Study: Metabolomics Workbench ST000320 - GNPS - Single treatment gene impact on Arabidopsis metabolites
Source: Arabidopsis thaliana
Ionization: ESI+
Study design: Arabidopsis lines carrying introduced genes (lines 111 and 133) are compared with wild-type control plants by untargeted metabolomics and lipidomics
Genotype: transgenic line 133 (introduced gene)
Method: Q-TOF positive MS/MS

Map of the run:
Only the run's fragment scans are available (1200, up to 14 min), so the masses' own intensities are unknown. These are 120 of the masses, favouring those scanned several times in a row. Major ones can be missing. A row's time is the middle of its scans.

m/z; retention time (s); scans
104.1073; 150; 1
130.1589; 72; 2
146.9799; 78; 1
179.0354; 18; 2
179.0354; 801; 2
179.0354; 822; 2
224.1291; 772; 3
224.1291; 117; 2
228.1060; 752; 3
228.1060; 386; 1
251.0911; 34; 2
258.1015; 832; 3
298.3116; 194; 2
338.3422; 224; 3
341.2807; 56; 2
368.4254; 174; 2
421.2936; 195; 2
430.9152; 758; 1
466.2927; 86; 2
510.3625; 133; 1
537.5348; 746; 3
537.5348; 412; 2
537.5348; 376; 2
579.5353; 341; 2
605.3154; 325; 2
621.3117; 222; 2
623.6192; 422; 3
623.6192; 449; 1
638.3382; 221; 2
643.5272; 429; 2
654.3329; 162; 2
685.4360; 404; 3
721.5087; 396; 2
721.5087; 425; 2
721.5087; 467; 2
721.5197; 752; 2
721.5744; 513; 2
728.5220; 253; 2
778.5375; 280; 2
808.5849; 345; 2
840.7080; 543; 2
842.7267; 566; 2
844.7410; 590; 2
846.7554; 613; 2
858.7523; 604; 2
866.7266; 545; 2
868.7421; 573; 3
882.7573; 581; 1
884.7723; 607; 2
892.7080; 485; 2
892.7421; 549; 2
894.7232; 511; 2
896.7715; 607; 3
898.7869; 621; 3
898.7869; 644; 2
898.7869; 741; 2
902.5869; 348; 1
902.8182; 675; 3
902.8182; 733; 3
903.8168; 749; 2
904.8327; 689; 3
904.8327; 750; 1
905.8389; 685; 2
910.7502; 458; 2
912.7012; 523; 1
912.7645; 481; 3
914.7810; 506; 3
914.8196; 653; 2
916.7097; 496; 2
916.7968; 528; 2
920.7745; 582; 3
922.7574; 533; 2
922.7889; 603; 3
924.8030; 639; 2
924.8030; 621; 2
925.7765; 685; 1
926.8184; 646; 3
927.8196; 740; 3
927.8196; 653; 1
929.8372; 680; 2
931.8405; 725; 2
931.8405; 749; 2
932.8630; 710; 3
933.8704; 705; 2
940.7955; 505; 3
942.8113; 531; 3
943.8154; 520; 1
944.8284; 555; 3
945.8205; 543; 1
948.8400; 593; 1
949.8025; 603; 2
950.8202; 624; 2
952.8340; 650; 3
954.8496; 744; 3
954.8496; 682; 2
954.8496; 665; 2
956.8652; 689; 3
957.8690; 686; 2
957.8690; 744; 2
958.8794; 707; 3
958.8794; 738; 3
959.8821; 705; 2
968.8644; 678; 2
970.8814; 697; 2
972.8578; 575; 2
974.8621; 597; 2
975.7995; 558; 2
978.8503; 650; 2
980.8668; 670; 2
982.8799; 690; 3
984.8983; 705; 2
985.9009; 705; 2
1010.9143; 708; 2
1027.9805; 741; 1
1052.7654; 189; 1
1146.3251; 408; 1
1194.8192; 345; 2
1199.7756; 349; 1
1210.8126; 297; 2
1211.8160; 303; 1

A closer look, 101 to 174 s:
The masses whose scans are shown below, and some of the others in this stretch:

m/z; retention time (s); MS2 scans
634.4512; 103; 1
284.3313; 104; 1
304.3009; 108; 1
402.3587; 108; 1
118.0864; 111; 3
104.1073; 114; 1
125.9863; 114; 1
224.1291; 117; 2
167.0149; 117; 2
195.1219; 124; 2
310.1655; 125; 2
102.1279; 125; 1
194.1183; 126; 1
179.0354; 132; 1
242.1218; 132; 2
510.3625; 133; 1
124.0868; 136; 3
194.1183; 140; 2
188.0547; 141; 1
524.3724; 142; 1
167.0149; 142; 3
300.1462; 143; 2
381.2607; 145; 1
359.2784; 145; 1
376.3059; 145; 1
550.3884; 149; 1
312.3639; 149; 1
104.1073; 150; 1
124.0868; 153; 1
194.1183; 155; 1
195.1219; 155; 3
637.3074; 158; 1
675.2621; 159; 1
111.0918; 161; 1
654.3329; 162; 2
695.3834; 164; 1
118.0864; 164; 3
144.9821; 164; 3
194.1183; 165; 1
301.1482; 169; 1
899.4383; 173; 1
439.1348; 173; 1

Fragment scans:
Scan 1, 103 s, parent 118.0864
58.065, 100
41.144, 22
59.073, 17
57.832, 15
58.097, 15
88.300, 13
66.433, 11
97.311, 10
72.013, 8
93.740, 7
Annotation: Composition C5H12NO2+; not identified further.
Peak assignments:
58.065 C3H8N+ (C2H4O2 lost)

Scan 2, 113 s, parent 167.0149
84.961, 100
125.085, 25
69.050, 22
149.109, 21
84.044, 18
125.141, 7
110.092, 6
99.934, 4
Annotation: Reads as inorganic or metal-containing ion. This scan alone may not settle the call.

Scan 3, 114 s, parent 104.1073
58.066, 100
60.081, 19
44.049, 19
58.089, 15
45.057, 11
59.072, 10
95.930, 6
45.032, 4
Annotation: Choline, C5H14NO, [M]+, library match (level 2). SMILES C[N+](C)(C)CCO. (Organic nitrogen compounds / Organonitrogen compounds).
Peak assignments:
44.049 C2H6N+ (C3H8O lost)
60.081 C3H10N+ protonated trimethylamine

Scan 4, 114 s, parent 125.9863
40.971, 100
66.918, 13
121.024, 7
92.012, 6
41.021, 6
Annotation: Reads as inorganic or metal-containing ion.

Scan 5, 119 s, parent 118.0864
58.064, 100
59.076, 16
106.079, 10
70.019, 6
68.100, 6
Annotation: Composition C5H12NO2+; not identified further.
Peak assignments:
58.064 C3H8N+ (C2H4O2 lost)

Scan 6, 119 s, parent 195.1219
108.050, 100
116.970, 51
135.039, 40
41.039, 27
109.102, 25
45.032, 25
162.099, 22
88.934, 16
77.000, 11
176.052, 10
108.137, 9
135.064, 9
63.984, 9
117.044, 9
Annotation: Low-mass fragments fit 109.102 C8H13+, 41.039 C3H5+.

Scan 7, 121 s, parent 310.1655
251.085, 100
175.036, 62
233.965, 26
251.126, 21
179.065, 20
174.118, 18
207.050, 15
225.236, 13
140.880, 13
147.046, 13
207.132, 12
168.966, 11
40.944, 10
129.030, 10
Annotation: Composition C16H24NO5+; not identified further. Some main peaks are unassigned, so the spectrum may be mixed.

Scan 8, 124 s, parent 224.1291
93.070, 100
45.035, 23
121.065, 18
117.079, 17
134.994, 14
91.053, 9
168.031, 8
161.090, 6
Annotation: Tentative composition C12H18NO3+.
Peak assignments:
93.070 C7H9+
121.065 C8H9O+

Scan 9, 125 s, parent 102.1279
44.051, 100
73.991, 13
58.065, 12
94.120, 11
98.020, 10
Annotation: Ion C6H16N+, likely [M+H]+ of C6H15N; structure open. Some main peaks are unassigned, so the spectrum may be mixed.

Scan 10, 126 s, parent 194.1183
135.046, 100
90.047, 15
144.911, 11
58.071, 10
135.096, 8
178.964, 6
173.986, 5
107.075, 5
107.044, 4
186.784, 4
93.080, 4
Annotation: Tentative composition C11H16NO2+. Some main peaks are unassigned, so the spectrum may be mixed.

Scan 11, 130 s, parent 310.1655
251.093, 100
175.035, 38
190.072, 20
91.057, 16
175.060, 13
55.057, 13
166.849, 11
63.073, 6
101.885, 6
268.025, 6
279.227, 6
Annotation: Composition C16H24NO5+; not identified further.

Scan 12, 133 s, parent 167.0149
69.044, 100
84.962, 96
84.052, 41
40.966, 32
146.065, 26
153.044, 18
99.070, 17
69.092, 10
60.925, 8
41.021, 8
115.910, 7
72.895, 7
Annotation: Reads as inorganic or metal-containing ion. This scan alone may not settle the call.

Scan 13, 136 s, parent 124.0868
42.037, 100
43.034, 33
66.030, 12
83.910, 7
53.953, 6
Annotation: Tentative composition C6H10N3+. Some main peaks are unassigned, so the spectrum may be mixed.

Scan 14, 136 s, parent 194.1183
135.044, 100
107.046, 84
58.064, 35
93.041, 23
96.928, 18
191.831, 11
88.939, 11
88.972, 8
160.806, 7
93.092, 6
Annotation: Tentative composition C11H16NO2+. This scan alone may not settle the call. Some main peaks are unassigned, so the spectrum may be mixed.

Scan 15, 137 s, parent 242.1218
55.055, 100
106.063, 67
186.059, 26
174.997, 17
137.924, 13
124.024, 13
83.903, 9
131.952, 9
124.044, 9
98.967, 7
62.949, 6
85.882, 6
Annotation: Mass differences fit C4H8 to 186.059. Low-mass fragments fit 55.055 C4H7+.

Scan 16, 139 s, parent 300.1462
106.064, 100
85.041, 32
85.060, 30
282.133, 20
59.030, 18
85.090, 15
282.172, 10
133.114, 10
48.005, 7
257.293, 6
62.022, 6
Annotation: Mass differences fit H2O to 282.133. Low-mass fragments fit 106.064 C7H8N+.

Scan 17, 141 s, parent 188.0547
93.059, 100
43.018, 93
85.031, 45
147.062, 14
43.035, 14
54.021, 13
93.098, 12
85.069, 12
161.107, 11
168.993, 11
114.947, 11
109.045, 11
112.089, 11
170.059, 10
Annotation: Low-mass fragments fit 43.018 C2H3O+.

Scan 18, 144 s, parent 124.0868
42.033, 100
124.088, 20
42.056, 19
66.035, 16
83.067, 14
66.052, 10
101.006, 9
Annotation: Tentative composition C6H10N3+.
Peak assignments:
42.033 C2H4N+ (C4H6N2 lost)
Possible structures for C6H9N3 [M+H]+ (probability):
2-amino-4,6-dimethylpyrimidine, Cc1cc(C)nc(N)n1, p=30%
2,5-dimethylpyrimidin-4-amine, Cc1ncc(C)c(N)n1, p=5%
something else, p=65%

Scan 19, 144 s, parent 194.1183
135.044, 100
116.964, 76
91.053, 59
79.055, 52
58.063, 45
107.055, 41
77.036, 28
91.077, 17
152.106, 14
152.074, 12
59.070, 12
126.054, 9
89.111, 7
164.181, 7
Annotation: Composition C11H16NO2+; not identified further. Some main peaks are unassigned, so the spectrum may be mixed.

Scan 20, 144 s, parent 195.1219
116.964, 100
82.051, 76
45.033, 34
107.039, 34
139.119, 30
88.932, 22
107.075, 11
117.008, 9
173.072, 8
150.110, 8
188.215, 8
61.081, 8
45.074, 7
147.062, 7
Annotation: Tentative composition C11H16NO2+. The selected precursor is its M+1 isotope peak.

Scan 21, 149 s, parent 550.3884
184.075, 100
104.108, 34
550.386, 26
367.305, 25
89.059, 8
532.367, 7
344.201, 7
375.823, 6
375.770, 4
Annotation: Ion C28H57NO7P+, likely [M+H]+ of C28H56NO7P; structure open. Likely class: Glycerophospholipids. This scan alone may not settle the call.
Peak assignments:
184.075 C12H10NO+
550.386 precursor

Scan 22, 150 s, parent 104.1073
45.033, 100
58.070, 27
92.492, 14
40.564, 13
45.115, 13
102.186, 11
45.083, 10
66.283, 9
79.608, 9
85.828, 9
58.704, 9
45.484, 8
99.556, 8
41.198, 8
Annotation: Composition C5H14NO+; not identified further.
Peak assignments:
45.033 C2H5O+ (C3H9N lost)

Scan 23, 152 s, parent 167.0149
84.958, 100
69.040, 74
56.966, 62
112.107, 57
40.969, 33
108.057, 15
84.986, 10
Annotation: Reads as inorganic or metal-containing ion. This scan alone may not settle the call.

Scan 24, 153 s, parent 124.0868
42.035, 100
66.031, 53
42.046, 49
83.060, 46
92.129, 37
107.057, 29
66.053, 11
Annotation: Composition C6H10N3+; not identified further. This scan alone may not settle the call.

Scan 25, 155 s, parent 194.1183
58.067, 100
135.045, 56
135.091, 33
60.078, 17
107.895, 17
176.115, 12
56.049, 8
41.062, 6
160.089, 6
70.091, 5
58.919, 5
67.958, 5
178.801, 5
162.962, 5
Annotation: Tentative composition C11H16NO2+.

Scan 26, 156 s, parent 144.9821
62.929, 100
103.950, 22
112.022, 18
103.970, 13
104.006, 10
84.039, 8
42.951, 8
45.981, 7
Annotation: Reads as inorganic or metal-containing ion.

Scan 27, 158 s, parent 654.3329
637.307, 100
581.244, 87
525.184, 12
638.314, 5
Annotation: Tentative composition C33H54NO8P2+. This spectrum alone may not be enough to confirm it.

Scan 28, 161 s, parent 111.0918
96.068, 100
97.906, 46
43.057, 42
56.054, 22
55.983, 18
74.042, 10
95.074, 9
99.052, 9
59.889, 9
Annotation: Tentative composition C6H11N2+. Some main peaks are unassigned, so the spectrum may be mixed.

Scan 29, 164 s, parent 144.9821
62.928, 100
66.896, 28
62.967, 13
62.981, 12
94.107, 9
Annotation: Tentative composition C2H7ClO3P+. Some main peaks are unassigned, so the spectrum may be mixed.

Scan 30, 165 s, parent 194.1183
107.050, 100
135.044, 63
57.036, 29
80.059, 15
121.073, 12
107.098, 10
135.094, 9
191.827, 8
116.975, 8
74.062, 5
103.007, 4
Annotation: Tentative composition C11H16NO2+.

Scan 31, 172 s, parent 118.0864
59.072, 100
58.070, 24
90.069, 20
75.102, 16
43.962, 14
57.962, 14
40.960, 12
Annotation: Composition C5H12NO2+; not identified further.

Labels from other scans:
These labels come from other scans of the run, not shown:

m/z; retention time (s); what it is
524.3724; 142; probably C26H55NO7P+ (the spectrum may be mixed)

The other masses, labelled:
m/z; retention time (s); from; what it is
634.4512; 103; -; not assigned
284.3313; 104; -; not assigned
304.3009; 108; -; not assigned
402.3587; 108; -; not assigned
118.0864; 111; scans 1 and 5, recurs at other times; C5H12NO2+ (perhaps background, or a peak's tail)
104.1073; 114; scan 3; putatively Choline, C5H14NO [M]+
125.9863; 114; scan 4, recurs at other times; probably an inorganic or metal-containing ion (perhaps background, or a peak's tail)
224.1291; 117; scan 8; tentatively C12H18NO3+
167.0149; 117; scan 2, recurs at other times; probably an inorganic or metal-containing ion (perhaps background, or a peak's tail)
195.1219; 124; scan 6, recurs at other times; not assigned (perhaps background, or a peak's tail)
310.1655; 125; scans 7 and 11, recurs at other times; probably C16H24NO5+ (the spectrum may be mixed) (perhaps background, or a peak's tail)
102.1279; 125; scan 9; probably C6H15N [M+H]+ (the spectrum may be mixed)
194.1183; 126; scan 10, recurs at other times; tentatively C11H16NO2+ (the spectrum may be mixed) (perhaps background, or a peak's tail)
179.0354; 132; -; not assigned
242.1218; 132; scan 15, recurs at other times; not assigned (perhaps background, or a peak's tail)
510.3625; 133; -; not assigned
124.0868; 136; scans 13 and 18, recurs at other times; tentatively C6H10N3+ (the spectrum may be mixed) (perhaps background, or a peak's tail)
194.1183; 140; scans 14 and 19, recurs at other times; tentatively C11H16NO2+ (the spectrum may be mixed) (perhaps background, or a peak's tail)
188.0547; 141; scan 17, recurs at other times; not assigned (perhaps background, or a peak's tail)
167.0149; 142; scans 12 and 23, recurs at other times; probably an inorganic or metal-containing ion (perhaps background, or a peak's tail)
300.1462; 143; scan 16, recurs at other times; not assigned (perhaps background, or a peak's tail)
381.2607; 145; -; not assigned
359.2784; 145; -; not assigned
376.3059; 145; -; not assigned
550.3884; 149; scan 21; probably C28H56NO7P [M+H]+
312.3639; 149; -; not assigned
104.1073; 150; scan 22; C5H14NO+
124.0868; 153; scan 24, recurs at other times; probably C6H10N3+ (perhaps background, or a peak's tail)
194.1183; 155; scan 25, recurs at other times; tentatively C11H16NO2+ (perhaps background, or a peak's tail)
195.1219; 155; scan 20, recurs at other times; perhaps an isotope peak of C11H16NO2+ (perhaps background, or a peak's tail)
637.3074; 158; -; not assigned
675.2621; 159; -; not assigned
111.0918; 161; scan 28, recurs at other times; tentatively C6H11N2+ (the spectrum may be mixed) (perhaps background, or a peak's tail)
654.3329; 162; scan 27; tentatively C33H54NO8P2+
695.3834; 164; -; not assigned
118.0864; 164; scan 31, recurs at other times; C5H12NO2+ (perhaps background, or a peak's tail)
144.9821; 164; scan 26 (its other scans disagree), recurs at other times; probably an inorganic or metal-containing ion (perhaps background, or a peak's tail)
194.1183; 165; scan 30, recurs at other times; tentatively C11H16NO2+ (perhaps background, or a peak's tail)
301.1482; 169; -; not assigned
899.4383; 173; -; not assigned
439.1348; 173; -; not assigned